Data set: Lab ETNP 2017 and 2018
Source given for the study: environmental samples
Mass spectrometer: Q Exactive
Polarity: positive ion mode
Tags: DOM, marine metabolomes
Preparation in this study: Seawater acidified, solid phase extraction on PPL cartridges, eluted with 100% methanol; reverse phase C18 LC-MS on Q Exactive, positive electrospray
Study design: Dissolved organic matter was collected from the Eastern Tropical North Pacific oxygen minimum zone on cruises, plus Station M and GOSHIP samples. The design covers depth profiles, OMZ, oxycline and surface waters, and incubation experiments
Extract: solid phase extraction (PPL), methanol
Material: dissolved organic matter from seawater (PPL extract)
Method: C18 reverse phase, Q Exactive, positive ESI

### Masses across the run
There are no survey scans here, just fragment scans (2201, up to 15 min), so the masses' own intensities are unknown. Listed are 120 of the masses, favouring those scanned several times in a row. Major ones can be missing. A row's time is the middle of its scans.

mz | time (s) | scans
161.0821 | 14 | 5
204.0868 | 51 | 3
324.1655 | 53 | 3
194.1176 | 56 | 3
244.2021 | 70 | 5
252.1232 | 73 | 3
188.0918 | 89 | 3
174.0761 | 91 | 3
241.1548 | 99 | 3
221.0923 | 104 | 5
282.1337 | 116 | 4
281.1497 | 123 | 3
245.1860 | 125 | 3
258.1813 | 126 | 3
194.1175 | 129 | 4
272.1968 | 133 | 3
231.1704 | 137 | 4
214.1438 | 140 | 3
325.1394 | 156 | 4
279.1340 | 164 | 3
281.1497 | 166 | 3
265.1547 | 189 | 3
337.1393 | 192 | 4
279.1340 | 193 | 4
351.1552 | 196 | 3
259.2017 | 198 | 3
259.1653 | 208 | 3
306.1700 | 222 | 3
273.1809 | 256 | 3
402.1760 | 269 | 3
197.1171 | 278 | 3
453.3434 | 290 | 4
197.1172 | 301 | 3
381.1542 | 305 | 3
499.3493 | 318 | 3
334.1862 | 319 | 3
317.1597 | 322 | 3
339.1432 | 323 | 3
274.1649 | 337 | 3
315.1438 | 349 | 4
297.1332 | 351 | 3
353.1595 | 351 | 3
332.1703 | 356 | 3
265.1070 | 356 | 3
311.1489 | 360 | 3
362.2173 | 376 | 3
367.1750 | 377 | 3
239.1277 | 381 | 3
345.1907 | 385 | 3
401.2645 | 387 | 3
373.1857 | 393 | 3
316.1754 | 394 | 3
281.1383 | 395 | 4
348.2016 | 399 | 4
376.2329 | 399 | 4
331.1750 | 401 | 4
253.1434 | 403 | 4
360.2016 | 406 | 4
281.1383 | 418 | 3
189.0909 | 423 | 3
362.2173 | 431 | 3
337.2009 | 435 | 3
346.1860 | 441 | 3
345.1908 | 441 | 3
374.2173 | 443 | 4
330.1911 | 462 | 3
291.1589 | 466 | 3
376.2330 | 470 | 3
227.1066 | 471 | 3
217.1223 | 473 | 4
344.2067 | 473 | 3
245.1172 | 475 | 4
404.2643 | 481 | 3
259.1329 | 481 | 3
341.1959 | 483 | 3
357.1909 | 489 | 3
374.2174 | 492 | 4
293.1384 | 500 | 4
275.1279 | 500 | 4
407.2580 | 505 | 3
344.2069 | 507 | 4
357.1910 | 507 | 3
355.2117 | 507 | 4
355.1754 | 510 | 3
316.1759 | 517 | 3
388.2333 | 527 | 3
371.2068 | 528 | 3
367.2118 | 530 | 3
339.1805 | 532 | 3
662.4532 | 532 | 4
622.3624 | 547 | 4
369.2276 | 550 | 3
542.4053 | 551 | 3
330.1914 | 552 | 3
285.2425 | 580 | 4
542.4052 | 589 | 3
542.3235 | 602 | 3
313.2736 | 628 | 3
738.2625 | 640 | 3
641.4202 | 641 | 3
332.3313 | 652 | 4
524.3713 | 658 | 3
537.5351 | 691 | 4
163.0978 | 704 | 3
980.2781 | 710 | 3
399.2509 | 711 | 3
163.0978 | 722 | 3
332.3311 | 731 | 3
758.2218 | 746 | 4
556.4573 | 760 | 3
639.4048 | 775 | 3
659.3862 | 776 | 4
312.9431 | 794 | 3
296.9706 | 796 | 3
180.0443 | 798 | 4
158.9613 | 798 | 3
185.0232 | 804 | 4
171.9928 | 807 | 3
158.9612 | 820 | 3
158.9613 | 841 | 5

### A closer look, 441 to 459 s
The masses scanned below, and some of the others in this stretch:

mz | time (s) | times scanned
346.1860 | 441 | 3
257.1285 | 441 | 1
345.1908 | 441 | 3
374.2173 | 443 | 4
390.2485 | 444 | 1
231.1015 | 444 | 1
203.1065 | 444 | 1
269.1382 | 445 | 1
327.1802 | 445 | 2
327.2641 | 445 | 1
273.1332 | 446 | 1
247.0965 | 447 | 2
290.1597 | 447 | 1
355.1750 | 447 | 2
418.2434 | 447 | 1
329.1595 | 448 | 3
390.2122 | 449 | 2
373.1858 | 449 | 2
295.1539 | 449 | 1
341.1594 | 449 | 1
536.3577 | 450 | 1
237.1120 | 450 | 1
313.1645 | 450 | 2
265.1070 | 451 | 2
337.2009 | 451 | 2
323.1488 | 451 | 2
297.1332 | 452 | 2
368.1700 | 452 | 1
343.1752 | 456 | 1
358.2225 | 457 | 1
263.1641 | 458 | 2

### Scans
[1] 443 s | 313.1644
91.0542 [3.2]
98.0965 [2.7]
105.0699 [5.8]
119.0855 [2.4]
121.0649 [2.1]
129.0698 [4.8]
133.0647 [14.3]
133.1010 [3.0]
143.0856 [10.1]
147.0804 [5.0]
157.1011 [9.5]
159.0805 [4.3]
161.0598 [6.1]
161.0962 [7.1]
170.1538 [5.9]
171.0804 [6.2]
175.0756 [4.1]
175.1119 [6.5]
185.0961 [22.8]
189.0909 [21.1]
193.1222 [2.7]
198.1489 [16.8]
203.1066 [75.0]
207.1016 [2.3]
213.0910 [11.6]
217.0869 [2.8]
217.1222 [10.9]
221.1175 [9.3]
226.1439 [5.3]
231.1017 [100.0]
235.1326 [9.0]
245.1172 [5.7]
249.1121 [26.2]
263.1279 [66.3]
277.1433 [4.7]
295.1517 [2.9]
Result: The ion is C16H25O6+.
Fragment ions: m/z 105.0699 C8H9+; m/z 129.0698 C10H9+; m/z 133.0647 C9H9O+ loss of C7H16O5; m/z 143.0856 C11H11+; m/z 147.0804 C10H11O+ loss of C6H14O5; m/z 157.1011 C12H13+; m/z 159.0805 C11H11O+; m/z 161.0598 C10H9O2+; m/z 161.0962 C11H13O+ loss of C5H12O5; m/z 171.0804 C12H11O+; m/z 175.1119 C12H15O+ loss of C4H10O5; m/z 185.0961 C13H13O+; m/z 203.1066 C13H15O2+; m/z 213.0910 C14H13O2+; m/z 217.1222 C14H17O2+; m/z 221.1175 C13H17O3+ loss of C3H8O3; m/z 231.1017 C14H15O3+; m/z 235.1326 C14H19O3+ loss of C2H6O3; m/z 245.1172 C15H17O3+; m/z 249.1121 C14H17O4+; m/z 263.1279 C15H19O4+; m/z 277.1433 C16H21O4+ loss of 2 H2O

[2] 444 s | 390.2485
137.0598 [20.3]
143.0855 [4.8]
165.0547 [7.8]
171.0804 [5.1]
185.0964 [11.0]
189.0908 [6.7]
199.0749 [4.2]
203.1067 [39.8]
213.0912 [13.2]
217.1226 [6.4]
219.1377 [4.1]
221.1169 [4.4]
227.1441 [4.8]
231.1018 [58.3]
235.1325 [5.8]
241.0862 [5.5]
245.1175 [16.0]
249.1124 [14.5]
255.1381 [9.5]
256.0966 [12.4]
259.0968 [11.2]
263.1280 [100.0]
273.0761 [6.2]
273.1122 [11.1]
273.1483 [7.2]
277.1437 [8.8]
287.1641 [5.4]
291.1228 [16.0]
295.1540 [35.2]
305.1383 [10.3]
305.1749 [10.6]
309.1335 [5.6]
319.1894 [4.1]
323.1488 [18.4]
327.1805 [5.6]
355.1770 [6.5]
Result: Fragments with one fitting formula: 137.0598 C8H9O2+. Ranked ion formulas (unconfirmed): C19H36NO7+, score 0.11.

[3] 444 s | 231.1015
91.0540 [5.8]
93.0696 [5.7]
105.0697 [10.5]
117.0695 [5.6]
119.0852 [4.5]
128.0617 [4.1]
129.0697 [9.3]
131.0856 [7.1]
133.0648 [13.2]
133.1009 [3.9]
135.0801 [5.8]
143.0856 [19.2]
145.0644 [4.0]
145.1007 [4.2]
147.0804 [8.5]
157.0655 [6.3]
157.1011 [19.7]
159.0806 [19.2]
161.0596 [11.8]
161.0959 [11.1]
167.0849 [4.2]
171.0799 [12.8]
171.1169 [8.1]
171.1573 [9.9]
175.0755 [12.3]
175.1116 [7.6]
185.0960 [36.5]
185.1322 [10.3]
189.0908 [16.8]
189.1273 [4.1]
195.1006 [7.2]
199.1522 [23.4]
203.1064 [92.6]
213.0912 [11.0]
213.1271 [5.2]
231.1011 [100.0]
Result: The ion is C14H15O3+.
Fragment ions: m/z 91.0540 C7H7+ loss of C7H8O3; m/z 93.0696 C7H9+ loss of C7H6O3; m/z 105.0697 C8H9+ loss of C6H6O3; m/z 117.0695 C9H9+ loss of C5H6O3; m/z 119.0852 C9H11+ loss of C5H4O3; m/z 129.0697 C10H9+ loss of C4H6O3; m/z 131.0856 C10H11+ loss of C4H4O3; m/z 133.0648 C9H9O+ loss of C5H6O2; m/z 133.1009 C10H13+ loss of C4H2O3; m/z 135.0801 C9H11O+ loss of C5H4O2; m/z 143.0856 C11H11+ loss of C3H4O3; m/z 145.0644 C10H9O+ loss of C4H6O2; m/z 145.1007 C11H13+ loss of C3H2O3; m/z 147.0804 C10H11O+ loss of C4H4O2; m/z 157.0655 C11H9O+ loss of C3H6O2; m/z 157.1011 C12H13+ loss of C2H2O3; m/z 159.0806 C11H11O+ loss of C3H4O2; m/z 161.0596 C10H9O2+ loss of C4H6O; m/z 161.0959 C11H13O+ loss of C3H2O2; m/z 167.0849 C13H11+ loss of CH2O2 + H2O; m/z 171.0799 C12H11O+ loss of C2H4O2; m/z 175.0755 C11H11O2+ loss of C3H4O; m/z 175.1116 C12H15O+ loss of C2O2; m/z 185.0960 C13H13O+ loss of CH2O2; m/z 189.0908 C12H13O2+ loss of C2H2O; m/z 203.1064 C13H15O2+ loss of CO; m/z 213.0912 C14H13O2+ loss of H2O; m/z 231.1011 precursor

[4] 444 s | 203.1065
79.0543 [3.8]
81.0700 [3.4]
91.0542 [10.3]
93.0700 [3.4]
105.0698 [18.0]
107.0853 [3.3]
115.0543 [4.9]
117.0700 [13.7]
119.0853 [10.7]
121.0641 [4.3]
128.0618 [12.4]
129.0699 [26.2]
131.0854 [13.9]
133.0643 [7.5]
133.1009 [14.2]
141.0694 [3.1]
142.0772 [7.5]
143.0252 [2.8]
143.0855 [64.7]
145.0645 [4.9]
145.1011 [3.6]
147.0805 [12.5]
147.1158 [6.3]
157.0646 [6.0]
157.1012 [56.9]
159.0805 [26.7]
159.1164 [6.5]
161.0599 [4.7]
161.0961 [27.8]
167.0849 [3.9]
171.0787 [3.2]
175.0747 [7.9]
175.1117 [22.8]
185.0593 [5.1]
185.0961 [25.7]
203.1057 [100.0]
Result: The ion is C13H15O2+.
Fragment ions: m/z 79.0543 C6H7+ loss of C7H8O2; m/z 81.0700 C6H9+ loss of C7H6O2; m/z 91.0542 C7H7+ loss of C6H8O2; m/z 93.0700 C7H9+ loss of C6H6O2; m/z 105.0698 C8H9+ loss of C5H6O2; m/z 107.0853 C8H11+ loss of C5H4O2; m/z 115.0543 C9H7+ loss of C4H8O2; m/z 117.0700 C9H9+ loss of C4H6O2; m/z 119.0853 C9H11+ loss of C4H4O2; m/z 121.0641 C8H9O+ loss of C5H6O; m/z 128.0618 C10H8+•; m/z 129.0699 C10H9+ loss of C3H6O2; m/z 131.0854 C10H11+ loss of C3H4O2; m/z 133.0643 C9H9O+ loss of C4H6O; m/z 133.1009 C10H13+ loss of C3H2O2; m/z 141.0694 C11H9+ loss of C2H6O2; m/z 142.0772 C11H10+•; m/z 143.0855 C11H11+ loss of C2H4O2; m/z 145.0645 C10H9O+ loss of C3H6O; m/z 145.1011 C11H13+ loss of C2H2O2; m/z 147.0805 C10H11O+ loss of C3H4O; m/z 157.0646 C11H9O+ loss of C2H6O; m/z 157.1012 C12H13+ loss of CH2O2; m/z 159.0805 C11H11O+ loss of C2H4O; m/z 159.1164 C12H15+ loss of CO2; m/z 161.0599 C10H9O2+ loss of C3H6; m/z 161.0961 C11H13O+ loss of C2H2O; m/z 167.0849 C13H11+ loss of 2 H2O; m/z 175.0747 C11H11O2+ loss of C2H4; m/z 175.1117 C12H15O+ loss of CO; m/z 185.0961 C13H13O+ loss of H2O; m/z 203.1057 precursor

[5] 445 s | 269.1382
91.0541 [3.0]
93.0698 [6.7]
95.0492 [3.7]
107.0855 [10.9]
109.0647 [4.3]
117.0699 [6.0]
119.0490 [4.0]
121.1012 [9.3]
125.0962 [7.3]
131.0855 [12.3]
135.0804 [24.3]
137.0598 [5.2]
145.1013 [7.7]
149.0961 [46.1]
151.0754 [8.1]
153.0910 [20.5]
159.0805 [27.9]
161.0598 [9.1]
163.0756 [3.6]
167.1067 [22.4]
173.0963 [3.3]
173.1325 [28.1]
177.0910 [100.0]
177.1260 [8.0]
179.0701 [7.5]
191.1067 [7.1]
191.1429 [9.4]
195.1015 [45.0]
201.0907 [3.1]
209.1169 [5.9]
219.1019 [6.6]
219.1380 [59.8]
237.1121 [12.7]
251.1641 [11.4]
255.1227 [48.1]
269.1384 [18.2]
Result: The ion is C14H21O5+.
Fragment ions: m/z 93.0698 C7H9+ loss of C7H12O5; m/z 107.0855 C8H11+ loss of C6H10O5; m/z 109.0647 C7H9O+ loss of C7H12O4; m/z 117.0699 C9H9+ loss of C5H12O5; m/z 121.1012 C9H13+ loss of C5H8O5; m/z 125.0962 C8H13O+ loss of C6H8O4; m/z 131.0855 C10H11+ loss of C4H10O5; m/z 135.0804 C9H11O+ loss of C5H10O4; m/z 137.0598 C8H9O2+ loss of C6H12O3; m/z 145.1013 C11H13+ loss of C3H8O5; m/z 149.0961 C10H13O+ loss of C4H8O4; m/z 151.0754 C9H11O2+ loss of C5H10O3; m/z 153.0910 C9H13O2+ loss of C5H8O3; m/z 159.0805 C11H11O+; m/z 167.1067 C10H15O2+ loss of C4H6O3; m/z 173.1325 C13H17+ loss of CH4O5; m/z 177.0910 C11H13O2+ loss of C3H8O3; m/z 179.0701 C10H11O3+ loss of C4H10O2; m/z 191.1067 C12H15O2+ loss of C2H6O3; m/z 191.1429 C13H19O+ loss of CH2O4; m/z 195.1015 C11H15O3+ loss of C3H6O2; m/z 209.1169 C12H17O3+ loss of C2H4O2; m/z 219.1019 C13H15O3+; m/z 237.1121 C13H17O4+ loss of CH4O; m/z 255.1227 C13H19O5+ loss of CH2; m/z 269.1384 precursor

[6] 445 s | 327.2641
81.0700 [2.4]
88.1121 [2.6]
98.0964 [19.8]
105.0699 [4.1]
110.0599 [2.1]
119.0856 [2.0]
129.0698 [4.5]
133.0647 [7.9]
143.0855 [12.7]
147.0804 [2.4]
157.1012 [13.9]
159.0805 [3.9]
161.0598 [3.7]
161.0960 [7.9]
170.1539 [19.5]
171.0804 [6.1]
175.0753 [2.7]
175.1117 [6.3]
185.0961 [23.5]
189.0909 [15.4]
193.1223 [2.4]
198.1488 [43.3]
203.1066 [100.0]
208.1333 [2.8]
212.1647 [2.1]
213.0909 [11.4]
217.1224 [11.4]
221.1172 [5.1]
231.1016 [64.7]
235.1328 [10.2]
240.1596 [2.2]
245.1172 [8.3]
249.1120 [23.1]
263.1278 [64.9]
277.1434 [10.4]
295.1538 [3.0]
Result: Ion formula probably C18H35N2O3+. Much of the strong signal is not assigned to this ion.

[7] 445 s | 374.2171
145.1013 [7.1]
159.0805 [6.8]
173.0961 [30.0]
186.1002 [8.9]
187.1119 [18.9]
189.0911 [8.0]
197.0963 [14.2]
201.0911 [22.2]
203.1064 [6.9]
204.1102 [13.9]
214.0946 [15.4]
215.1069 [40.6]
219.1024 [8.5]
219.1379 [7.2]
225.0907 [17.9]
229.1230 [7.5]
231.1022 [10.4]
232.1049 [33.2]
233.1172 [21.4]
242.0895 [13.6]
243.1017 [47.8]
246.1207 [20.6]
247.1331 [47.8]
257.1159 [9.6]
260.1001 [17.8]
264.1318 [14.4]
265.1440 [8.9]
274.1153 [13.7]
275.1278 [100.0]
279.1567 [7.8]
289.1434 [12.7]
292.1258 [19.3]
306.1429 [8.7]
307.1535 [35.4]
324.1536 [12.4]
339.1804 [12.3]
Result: C18H32NO7+; most likely C18H28O7 as [M+NH4]+. No structure assigned.
Fragment ions: m/z 145.1013 C11H13+; m/z 159.0805 C11H11O+; m/z 173.0961 C12H13O+; m/z 187.1119 C13H15O+; m/z 189.0911 C12H13O2+; m/z 197.0963 C14H13O+; m/z 201.0911 C13H13O2+; m/z 203.1064 C13H15O2+; m/z 229.1230 C15H17O2+; m/z 243.1017 C15H15O3+; m/z 247.1331 C15H19O3+; m/z 265.1440 C15H21O4+; m/z 275.1278 C16H19O4+; m/z 289.1434 C17H21O4+; m/z 307.1535 C17H23O5+; m/z 339.1804 C18H27O6+ loss of H2O + NH3

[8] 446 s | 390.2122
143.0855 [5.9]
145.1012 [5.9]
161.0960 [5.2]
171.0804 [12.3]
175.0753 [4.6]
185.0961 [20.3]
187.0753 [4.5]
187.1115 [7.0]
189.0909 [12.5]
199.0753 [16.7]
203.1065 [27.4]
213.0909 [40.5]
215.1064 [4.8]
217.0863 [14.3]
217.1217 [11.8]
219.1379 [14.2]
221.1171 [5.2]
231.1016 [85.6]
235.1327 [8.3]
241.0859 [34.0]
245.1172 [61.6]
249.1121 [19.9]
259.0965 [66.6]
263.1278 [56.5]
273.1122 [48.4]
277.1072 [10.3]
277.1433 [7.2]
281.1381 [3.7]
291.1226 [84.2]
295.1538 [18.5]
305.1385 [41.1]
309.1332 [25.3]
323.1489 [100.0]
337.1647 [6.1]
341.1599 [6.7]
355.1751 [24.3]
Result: C18H32NO8+; most likely C18H28O8 as [M+NH4]+. No structure assigned.
Fragment ions: m/z 143.0855 C11H11+; m/z 145.1012 C11H13+; m/z 161.0960 C11H13O+; m/z 171.0804 C12H11O+; m/z 175.0753 C11H11O2+; m/z 185.0961 C13H13O+; m/z 187.0753 C12H11O2+; m/z 187.1115 C13H15O+; m/z 189.0909 C12H13O2+; m/z 199.0753 C13H11O2+; m/z 203.1065 C13H15O2+; m/z 213.0909 C14H13O2+; m/z 245.1172 C15H17O3+; m/z 259.0965 C15H15O4+; m/z 263.1278 C15H19O4+; m/z 273.1122 C16H17O4+; m/z 277.1072 C15H17O5+; m/z 277.1433 C16H21O4+; m/z 291.1226 C16H19O5+; m/z 295.1538 C16H23O5+; m/z 305.1385 C17H21O5+; m/z 309.1332 C16H21O6+; m/z 323.1489 C17H23O6+; m/z 337.1647 C18H25O6+ loss of 2 H2O + NH3; m/z 341.1599 C17H25O7+; m/z 355.1751 C18H27O7+ loss of H2O + NH3

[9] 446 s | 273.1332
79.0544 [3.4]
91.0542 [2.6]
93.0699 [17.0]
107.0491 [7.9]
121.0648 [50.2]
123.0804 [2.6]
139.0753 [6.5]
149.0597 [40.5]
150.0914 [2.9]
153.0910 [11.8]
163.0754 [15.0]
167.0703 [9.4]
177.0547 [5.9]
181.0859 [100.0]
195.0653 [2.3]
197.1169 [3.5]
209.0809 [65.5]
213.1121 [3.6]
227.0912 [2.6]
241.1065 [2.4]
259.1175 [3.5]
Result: C13H21O6+; most likely C13H20O6 as [M+H]+. No structure assigned.
Fragment ions: m/z 93.0699 C7H9+ loss of C6H12O6; m/z 107.0491 C7H7O+ loss of C6H14O5; m/z 121.0648 C8H9O+ loss of C5H12O5; m/z 139.0753 C8H11O2+ loss of C5H10O4; m/z 149.0597 C9H9O2+; m/z 153.0910 C9H13O2+ loss of C4H8O4; m/z 163.0754 C10H11O2+; m/z 167.0703 C9H11O3+ loss of C4H10O3; m/z 177.0547 C10H9O3+; m/z 181.0859 C10H13O3+ loss of C3H8O3; m/z 209.0809 C11H13O4+
Chance of each structure for C13H20O6 [M+H]+: trimethyl (E)-hept-3-ene-1,1,7-tricarboxylate, COC(=O)CCCC=CCC(C(=O)OC)C(=O)OC, p=12%; C=C(C(=O)OC)C(CCCCC(=O)OC)C(=O)OC (in silico), p=5%; something else, p=83%

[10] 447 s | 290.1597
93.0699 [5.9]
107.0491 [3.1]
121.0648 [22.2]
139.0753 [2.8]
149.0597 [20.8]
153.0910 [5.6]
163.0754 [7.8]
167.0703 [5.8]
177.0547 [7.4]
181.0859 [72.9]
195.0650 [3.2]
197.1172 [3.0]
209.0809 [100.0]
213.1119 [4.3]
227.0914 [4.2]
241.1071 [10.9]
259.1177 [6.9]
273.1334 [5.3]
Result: Appears at about the same time as scan 9, and together they fit one molecule, C13H20O6, as [M+H]+ there and [M+NH4]+ here. So this ion is probably C13H24NO6+.
Fragment ions: m/z 93.0699 C7H9+ loss of C6H15NO6; m/z 121.0648 C8H9O+; m/z 149.0597 C9H9O2+; m/z 153.0910 C9H13O2+ loss of C4H11NO4; m/z 163.0754 C10H11O2+; m/z 177.0547 C10H9O3+; m/z 181.0859 C10H13O3+; m/z 209.0809 C11H13O4+; m/z 213.1119 C11H17O4+ loss of C2H7NO2; m/z 227.0914 C11H15O5+; m/z 241.1071 C12H17O5+; m/z 259.1177 C12H19O6+ loss of CH5N; m/z 273.1334 C13H21O6+ loss of NH3
Chance of each structure for C13H20O6 [M+NH4]+: trimethyl hept-4-ene-1,1,7-tricarboxylate, COC(=O)CCC=CCCC(C(=O)OC)C(=O)OC, p=11%; C=C(C(=O)OC)C(CCCCC(=O)OC)C(=O)OC (in silico), p=3%; something else, p=86%

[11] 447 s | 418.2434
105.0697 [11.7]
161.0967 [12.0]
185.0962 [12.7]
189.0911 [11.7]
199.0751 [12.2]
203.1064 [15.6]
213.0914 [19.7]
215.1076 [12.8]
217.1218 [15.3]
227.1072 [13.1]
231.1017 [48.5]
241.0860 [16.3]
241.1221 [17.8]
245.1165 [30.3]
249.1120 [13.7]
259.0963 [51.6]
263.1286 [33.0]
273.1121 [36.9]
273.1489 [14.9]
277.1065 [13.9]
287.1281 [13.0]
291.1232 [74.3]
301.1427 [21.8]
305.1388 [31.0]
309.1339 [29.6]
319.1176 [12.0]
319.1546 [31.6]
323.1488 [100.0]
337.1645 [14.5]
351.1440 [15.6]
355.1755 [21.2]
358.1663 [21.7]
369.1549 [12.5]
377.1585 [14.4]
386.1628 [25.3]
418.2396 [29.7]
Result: Probably not a sample metabolite as such: calcium adduct ion, CaC15H39N4O5Na+.

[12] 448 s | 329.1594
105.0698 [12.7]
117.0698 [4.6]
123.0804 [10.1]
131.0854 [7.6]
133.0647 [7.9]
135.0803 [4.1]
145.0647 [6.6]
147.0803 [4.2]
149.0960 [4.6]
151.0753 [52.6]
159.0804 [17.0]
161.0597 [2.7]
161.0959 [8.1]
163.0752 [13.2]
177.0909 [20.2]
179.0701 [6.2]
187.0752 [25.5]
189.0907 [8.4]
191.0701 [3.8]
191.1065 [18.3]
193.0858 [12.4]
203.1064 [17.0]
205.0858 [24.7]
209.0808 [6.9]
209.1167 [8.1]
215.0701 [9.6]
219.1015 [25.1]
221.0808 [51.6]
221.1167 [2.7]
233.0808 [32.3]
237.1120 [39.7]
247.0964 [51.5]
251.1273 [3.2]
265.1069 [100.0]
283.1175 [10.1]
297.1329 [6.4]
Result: C16H25O7+; most likely C16H24O7 as [M+H]+. No structure assigned.
Fragment ions: m/z 105.0698 C8H9+; m/z 117.0698 C9H9+; m/z 123.0804 C8H11O+; m/z 131.0854 C10H11+ loss of C6H14O7; m/z 133.0647 C9H9O+ loss of C7H16O6; m/z 135.0803 C9H11O+ loss of C7H14O6; m/z 145.0647 C10H9O+; m/z 147.0803 C10H11O+ loss of C6H14O6; m/z 149.0960 C10H13O+ loss of C6H12O6; m/z 151.0753 C9H11O2+ loss of C7H14O5; m/z 159.0804 C11H11O+; m/z 161.0959 C11H13O+ loss of C5H12O6; m/z 163.0752 C10H11O2+ loss of C6H14O5; m/z 177.0909 C11H13O2+ loss of C5H12O5; m/z 179.0701 C10H11O3+ loss of C6H14O4; m/z 191.1065 C12H15O2+ loss of C4H10O5; m/z 193.0858 C11H13O3+ loss of C5H12O4; m/z 203.1064 C13H15O2+; m/z 209.0808 C11H13O4+ loss of C5H12O3; m/z 209.1167 C12H17O3+ loss of C4H8O4; m/z 215.0701 C13H11O3+; m/z 219.1015 C13H15O3+; m/z 233.0808 C13H13O4+; m/z 237.1120 C13H17O4+ loss of C3H8O3; m/z 247.0964 C14H15O4+; m/z 265.1069 C14H17O5+; m/z 283.1175 C14H19O6+ loss of C2H6O; m/z 297.1329 C15H21O6+ loss of CH4O

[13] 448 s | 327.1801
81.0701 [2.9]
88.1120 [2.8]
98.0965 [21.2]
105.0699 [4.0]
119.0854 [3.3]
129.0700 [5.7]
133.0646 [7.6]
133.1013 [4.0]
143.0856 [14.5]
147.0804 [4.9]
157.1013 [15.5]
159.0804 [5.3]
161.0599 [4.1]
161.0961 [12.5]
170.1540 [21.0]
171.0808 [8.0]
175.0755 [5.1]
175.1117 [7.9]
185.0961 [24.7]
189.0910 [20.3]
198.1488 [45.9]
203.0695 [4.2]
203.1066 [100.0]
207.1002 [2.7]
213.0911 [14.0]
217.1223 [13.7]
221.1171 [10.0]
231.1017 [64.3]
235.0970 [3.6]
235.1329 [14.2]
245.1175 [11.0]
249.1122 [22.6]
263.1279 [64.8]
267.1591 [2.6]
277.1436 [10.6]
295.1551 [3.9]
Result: Ion formula probably C17H27O6+.
Fragment ions: m/z 105.0699 C8H9+; m/z 129.0700 C10H9+; m/z 133.0646 C9H9O+ loss of C8H18O5; m/z 143.0856 C11H11+; m/z 147.0804 C10H11O+ loss of C7H16O5; m/z 157.1013 C12H13+; m/z 159.0804 C11H11O+; m/z 161.0599 C10H9O2+; m/z 161.0961 C11H13O+ loss of C6H14O5; m/z 171.0808 C12H11O+; m/z 175.0755 C11H11O2+; m/z 175.1117 C12H15O+ loss of C5H12O5; m/z 213.0911 C14H13O2+; m/z 217.1223 C14H17O2+; m/z 221.1171 C13H17O3+ loss of C4H10O3; m/z 231.1017 C14H15O3+; m/z 235.1329 C14H19O3+ loss of C3H8O3; m/z 245.1175 C15H17O3+; m/z 249.1122 C14H17O4+; m/z 263.1279 C15H19O4+; m/z 277.1436 C16H21O4+

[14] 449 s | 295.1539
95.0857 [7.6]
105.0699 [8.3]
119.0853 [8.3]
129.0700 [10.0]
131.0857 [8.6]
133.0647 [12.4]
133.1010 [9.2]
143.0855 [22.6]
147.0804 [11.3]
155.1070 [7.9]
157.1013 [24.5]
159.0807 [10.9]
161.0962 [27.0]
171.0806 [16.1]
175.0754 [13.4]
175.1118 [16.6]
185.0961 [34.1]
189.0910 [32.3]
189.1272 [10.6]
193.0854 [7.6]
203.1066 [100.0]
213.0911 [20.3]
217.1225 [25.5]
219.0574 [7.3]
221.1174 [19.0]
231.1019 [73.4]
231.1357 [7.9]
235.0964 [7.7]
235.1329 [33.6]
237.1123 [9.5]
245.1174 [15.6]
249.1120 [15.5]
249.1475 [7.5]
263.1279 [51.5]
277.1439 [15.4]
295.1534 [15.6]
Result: The ion is C16H23O5+.
Fragment ions: m/z 95.0857 C7H11+; m/z 105.0699 C8H9+ loss of C8H14O5; m/z 119.0853 C9H11+ loss of C7H12O5; m/z 129.0700 C10H9+ loss of C6H14O5; m/z 131.0857 C10H11+ loss of C6H12O5; m/z 133.0647 C9H9O+ loss of C7H14O4; m/z 133.1010 C10H13+ loss of C6H10O5; m/z 143.0855 C11H11+ loss of C5H12O5; m/z 147.0804 C10H11O+ loss of C6H12O4; m/z 155.1070 C9H15O2+ loss of C7H8O3; m/z 157.1013 C12H13+ loss of C4H10O5; m/z 159.0807 C11H11O+ loss of C5H12O4; m/z 161.0962 C11H13O+ loss of C5H10O4; m/z 175.0754 C11H11O2+ loss of C5H12O3; m/z 175.1118 C12H15O+ loss of C4H8O4; m/z 185.0961 C13H13O+; m/z 189.0910 C12H13O2+ loss of C4H10O3; m/z 189.1272 C13H17O+ loss of C3H6O4; m/z 193.0854 C11H13O3+ loss of C5H10O2; m/z 203.1066 C13H15O2+ loss of C3H8O3; m/z 213.0911 C14H13O2+; m/z 217.1225 C14H17O2+ loss of C2H6O3; m/z 221.1174 C13H17O3+ loss of C3H6O2; m/z 231.1019 C14H15O3+; m/z 235.0964 C13H15O4+ loss of C3H8O; m/z 235.1329 C14H19O3+ loss of C2H4O2; m/z 237.1123 C13H17O4+ loss of C3H6O; m/z 245.1174 C15H17O3+; m/z 249.1120 C14H17O4+ loss of C2H6O; m/z 263.1279 C15H19O4+ loss of CH4O; m/z 277.1439 C16H21O4+ loss of H2O; m/z 295.1534 precursor

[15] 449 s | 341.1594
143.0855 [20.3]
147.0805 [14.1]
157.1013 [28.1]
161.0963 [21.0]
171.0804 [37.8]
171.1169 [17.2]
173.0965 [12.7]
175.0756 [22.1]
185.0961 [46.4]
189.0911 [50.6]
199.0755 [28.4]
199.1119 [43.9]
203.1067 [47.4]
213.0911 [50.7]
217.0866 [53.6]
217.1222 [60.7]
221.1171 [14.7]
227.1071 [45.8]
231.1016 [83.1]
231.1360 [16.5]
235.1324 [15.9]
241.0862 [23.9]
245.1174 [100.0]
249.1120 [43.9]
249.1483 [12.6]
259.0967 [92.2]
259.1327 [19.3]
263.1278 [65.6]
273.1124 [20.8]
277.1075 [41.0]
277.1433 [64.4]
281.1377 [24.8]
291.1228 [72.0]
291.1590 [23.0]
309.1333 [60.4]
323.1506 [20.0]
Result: C17H25O7+; most likely C17H24O7 as [M+H]+. No structure assigned.
Fragment ions: m/z 143.0855 C11H11+ loss of C6H14O7; m/z 147.0805 C10H11O+ loss of C7H14O6; m/z 157.1013 C12H13+ loss of C5H12O7; m/z 161.0963 C11H13O+ loss of C6H12O6; m/z 171.0804 C12H11O+; m/z 171.1169 C13H15+ loss of C4H10O7; m/z 173.0965 C12H13O+ loss of C5H12O6; m/z 175.0756 C11H11O2+ loss of C6H14O5; m/z 185.0961 C13H13O+; m/z 189.0911 C12H13O2+ loss of C5H12O5; m/z 199.1119 C14H15O+; m/z 203.1067 C13H15O2+ loss of C4H10O5; m/z 213.0911 C14H13O2+; m/z 217.1222 C14H17O2+ loss of C3H8O5; m/z 221.1171 C13H17O3+ loss of C4H8O4; m/z 227.1071 C15H15O2+; m/z 231.1016 C14H15O3+; m/z 235.1324 C14H19O3+ loss of C3H6O4; m/z 241.0862 C15H13O3+; m/z 245.1174 C15H17O3+; m/z 249.1120 C14H17O4+ loss of C3H8O3; m/z 249.1483 C15H21O3+ loss of C2H4O4; m/z 259.0967 C15H15O4+; m/z 259.1327 C16H19O3+; m/z 263.1278 C15H19O4+ loss of C2H6O3; m/z 273.1124 C16H17O4+; m/z 277.1075 C15H17O5+; m/z 277.1433 C16H21O4+ loss of CH2O2 + H2O; m/z 281.1377 C15H21O5+ loss of C2H4O2; m/z 291.1228 C16H19O5+; m/z 309.1333 C16H21O6+ loss of CH4O

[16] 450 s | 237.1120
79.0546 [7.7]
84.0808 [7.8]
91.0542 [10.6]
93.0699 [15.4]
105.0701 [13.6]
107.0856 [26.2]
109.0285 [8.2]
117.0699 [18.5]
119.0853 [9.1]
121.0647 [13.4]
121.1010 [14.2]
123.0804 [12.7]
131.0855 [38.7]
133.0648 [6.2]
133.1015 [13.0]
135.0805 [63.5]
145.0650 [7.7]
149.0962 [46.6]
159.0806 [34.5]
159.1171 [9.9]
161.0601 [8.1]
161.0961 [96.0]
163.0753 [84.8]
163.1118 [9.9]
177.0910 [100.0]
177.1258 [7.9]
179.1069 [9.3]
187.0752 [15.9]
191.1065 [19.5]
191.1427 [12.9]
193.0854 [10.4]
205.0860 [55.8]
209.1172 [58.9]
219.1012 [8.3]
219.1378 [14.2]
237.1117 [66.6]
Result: The ion is C13H17O4+.
Fragment ions: m/z 79.0546 C6H7+ loss of C7H10O4; m/z 91.0542 C7H7+ loss of C6H10O4; m/z 93.0699 C7H9+ loss of C6H8O4; m/z 105.0701 C8H9+ loss of C5H8O4; m/z 107.0856 C8H11+ loss of C5H6O4; m/z 109.0285 C6H5O2+ loss of C7H12O2; m/z 117.0699 C9H9+ loss of C4H8O4; m/z 119.0853 C9H11+ loss of C4H6O4; m/z 121.0647 C8H9O+ loss of C5H8O3; m/z 121.1010 C9H13+ loss of C4H4O4; m/z 123.0804 C8H11O+ loss of C5H6O3; m/z 131.0855 C10H11+ loss of C3H6O4; m/z 133.0648 C9H9O+ loss of C4H8O3; m/z 133.1015 C10H13+ loss of C3H4O4; m/z 135.0805 C9H11O+ loss of C4H6O3; m/z 145.0650 C10H9O+ loss of C3H8O3; m/z 149.0962 C10H13O+ loss of C3H4O3; m/z 159.0806 C11H11O+ loss of C2H6O3; m/z 159.1171 C12H15+ loss of CH2O4; m/z 161.0601 C10H9O2+ loss of C3H8O2; m/z 161.0961 C11H13O+ loss of C2H4O3; m/z 163.0753 C10H11O2+ loss of C3H6O2; m/z 163.1118 C11H15O+ loss of C2H2O3; m/z 177.0910 C11H13O2+ loss of C2H4O2; m/z 179.1069 C11H15O2+ loss of C2H2O2; m/z 187.0752 C12H11O2+; m/z 191.1065 C12H15O2+ loss of CH2O2; m/z 193.0854 C11H13O3+ loss of C2H4O; m/z 205.0860 C12H13O3+ loss of CH4O; m/z 209.1172 C12H17O3+ loss of CO; m/z 219.1012 C13H15O3+ loss of H2O; m/z 237.1117 precursor

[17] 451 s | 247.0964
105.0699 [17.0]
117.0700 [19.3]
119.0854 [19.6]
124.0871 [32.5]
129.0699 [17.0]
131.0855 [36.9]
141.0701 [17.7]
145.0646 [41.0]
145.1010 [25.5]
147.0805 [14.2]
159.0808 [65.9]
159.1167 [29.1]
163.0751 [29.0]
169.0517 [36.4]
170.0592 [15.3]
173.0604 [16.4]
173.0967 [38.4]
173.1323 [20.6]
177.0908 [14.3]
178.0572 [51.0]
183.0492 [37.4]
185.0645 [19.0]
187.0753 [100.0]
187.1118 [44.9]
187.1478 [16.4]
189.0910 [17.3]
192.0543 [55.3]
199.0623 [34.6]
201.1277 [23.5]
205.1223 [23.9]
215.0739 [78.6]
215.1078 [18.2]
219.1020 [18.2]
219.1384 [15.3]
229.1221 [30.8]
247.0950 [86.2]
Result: Precursor loses CO to 219.1020, C2H4O2 to 187.0753, C2H2O3 to 173.0967. Fragments with one fitting formula: 159.1167 C12H15+, 145.1010 C11H13+, 141.0701 C11H9+, 131.0855 C10H11+, 129.0699 C10H9+, 124.0871 C6H10N3+, 119.0854 C9H11+, 117.0700 C9H9+, 105.0699 C8H9+.

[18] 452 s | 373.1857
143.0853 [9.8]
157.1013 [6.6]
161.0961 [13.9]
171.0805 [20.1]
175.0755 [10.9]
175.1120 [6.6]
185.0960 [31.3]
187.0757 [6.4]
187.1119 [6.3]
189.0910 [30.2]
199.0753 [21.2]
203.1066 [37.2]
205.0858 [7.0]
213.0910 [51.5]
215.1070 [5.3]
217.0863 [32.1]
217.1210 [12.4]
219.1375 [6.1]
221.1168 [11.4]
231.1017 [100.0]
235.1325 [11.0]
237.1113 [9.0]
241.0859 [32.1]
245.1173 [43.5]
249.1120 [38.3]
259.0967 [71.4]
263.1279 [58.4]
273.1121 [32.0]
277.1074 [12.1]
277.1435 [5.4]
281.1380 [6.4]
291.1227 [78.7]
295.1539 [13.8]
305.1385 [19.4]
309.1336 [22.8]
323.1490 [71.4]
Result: Comes out with scan 8, and the two masses fit one molecule, C18H28O8, as [M+NH4]+ there and [M+H]+ here. That would make the ion C18H29O8+.
Fragment ions: m/z 143.0853 C11H11+; m/z 157.1013 C12H13+; m/z 161.0961 C11H13O+; m/z 171.0805 C12H11O+; m/z 175.0755 C11H11O2+; m/z 175.1120 C12H15O+ loss of C6H14O7; m/z 185.0960 C13H13O+; m/z 187.0757 C12H11O2+; m/z 187.1119 C13H15O+; m/z 189.0910 C12H13O2+; m/z 199.0753 C13H11O2+; m/z 203.1066 C13H15O2+; m/z 205.0858 C12H13O3+; m/z 219.1375 C14H19O2+ loss of C4H10O6; m/z 221.1168 C13H17O3+ loss of C5H12O5; m/z 235.1325 C14H19O3+ loss of C4H10O5; m/z 237.1113 C13H17O4+ loss of C5H12O4; m/z 241.0859 C15H13O3+; m/z 245.1173 C15H17O3+; m/z 259.0967 C15H15O4+; m/z 263.1279 C15H19O4+; m/z 273.1121 C16H17O4+; m/z 277.1074 C15H17O5+; m/z 277.1435 C16H21O4+; m/z 281.1380 C15H21O5+ loss of C3H8O3; m/z 291.1227 C16H19O5+; m/z 295.1539 C16H23O5+ loss of C2H6O3; m/z 305.1385 C17H21O5+; m/z 309.1336 C16H21O6+; m/z 323.1490 C17H23O6+

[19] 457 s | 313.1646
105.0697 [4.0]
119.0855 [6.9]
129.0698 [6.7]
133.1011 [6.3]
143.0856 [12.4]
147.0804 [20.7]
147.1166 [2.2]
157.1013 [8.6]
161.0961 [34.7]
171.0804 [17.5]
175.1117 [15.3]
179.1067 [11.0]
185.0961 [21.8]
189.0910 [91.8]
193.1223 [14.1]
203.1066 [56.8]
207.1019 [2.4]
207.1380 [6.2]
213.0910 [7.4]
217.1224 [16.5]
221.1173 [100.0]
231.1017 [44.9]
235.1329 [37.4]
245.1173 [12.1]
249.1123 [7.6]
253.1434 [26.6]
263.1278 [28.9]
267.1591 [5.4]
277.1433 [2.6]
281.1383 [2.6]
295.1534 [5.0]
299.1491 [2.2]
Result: The ion is C16H25O6+.
Fragment ions: m/z 105.0697 C8H9+; m/z 119.0855 C9H11+ loss of C7H14O6; m/z 129.0698 C10H9+; m/z 133.1011 C10H13+ loss of C6H12O6; m/z 143.0856 C11H11+; m/z 147.0804 C10H11O+ loss of C6H14O5; m/z 157.1013 C12H13+; m/z 161.0961 C11H13O+ loss of C5H12O5; m/z 171.0804 C12H11O+; m/z 175.1117 C12H15O+ loss of C4H10O5; m/z 179.1067 C11H15O2+ loss of C5H10O4; m/z 185.0961 C13H13O+; m/z 193.1223 C12H17O2+ loss of C4H8O4; m/z 203.1066 C13H15O2+; m/z 207.1380 C13H19O2+ loss of C3H6O4; m/z 213.0910 C14H13O2+; m/z 217.1224 C14H17O2+; m/z 221.1173 C13H17O3+ loss of C3H8O3; m/z 231.1017 C14H15O3+; m/z 235.1329 C14H19O3+ loss of C2H6O3; m/z 245.1173 C15H17O3+; m/z 249.1123 C14H17O4+; m/z 253.1434 C14H21O4+ loss of C2H4O2; m/z 263.1278 C15H19O4+; m/z 267.1591 C15H23O4+ loss of CH2O2; m/z 295.1534 C16H23O5+ loss of H2O

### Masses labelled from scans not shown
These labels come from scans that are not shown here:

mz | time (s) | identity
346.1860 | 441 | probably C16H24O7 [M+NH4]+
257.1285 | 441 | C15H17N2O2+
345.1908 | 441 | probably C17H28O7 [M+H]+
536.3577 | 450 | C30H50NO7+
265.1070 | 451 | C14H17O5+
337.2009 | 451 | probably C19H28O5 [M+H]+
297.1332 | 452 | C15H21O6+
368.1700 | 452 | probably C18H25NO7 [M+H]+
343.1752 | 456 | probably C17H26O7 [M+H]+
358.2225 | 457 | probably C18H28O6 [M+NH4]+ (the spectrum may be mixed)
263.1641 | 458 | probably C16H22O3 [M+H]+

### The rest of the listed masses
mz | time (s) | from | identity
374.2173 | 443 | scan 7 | probably C18H28O7 [M+NH4]+
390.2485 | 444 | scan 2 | unknown
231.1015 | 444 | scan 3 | C14H15O3+
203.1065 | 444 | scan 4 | C13H15O2+
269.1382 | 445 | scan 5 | C14H21O5+
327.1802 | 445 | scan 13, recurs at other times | tentatively C17H27O6+ (perhaps background, or a peak's tail)
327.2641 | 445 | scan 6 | tentatively C18H35N2O3+ (the spectrum may be mixed)
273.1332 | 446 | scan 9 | probably C13H20O6 [M+H]+
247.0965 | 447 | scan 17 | unknown
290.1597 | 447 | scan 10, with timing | probably [M+NH4]+ of the molecule that gives 273.1332 (C13H20O6)
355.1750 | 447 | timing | probably [M+H-H2O]+ of the molecule that gives 373.1858 (C18H28O8)
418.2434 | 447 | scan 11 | probably a calcium adduct ion
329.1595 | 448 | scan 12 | probably C16H24O7 [M+H]+
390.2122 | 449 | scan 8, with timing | probably [M+NH4]+ of the molecule that gives 373.1858 (C18H28O8)
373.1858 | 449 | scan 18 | probably C18H28O8 [M+H]+
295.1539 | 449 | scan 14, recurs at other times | C16H23O5+ (perhaps background, or a peak's tail)
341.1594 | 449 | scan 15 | probably C17H24O7 [M+H]+
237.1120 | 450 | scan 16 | C13H17O4+
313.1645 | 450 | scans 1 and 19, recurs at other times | C16H25O6+ (perhaps background, or a peak's tail)
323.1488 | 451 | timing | probably [M+H-H2O]+ of the molecule that gives 341.1594 (C17H24O7)

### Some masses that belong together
- At 446 s, 2 masses probably come from one molecule, C13H20O6: 273.1332 [M+H]+ and 290.1597 [M+NH4]+.
- At 449 s, 3 masses probably come from one molecule, C18H28O8: 373.1858 [M+H]+, 390.2122 [M+NH4]+ and 355.1750 [M+H-H2O]+.
- At 449 s, 2 masses probably come from one molecule, C17H24O7: 341.1594 [M+H]+ and 323.1488 [M+H-H2O]+.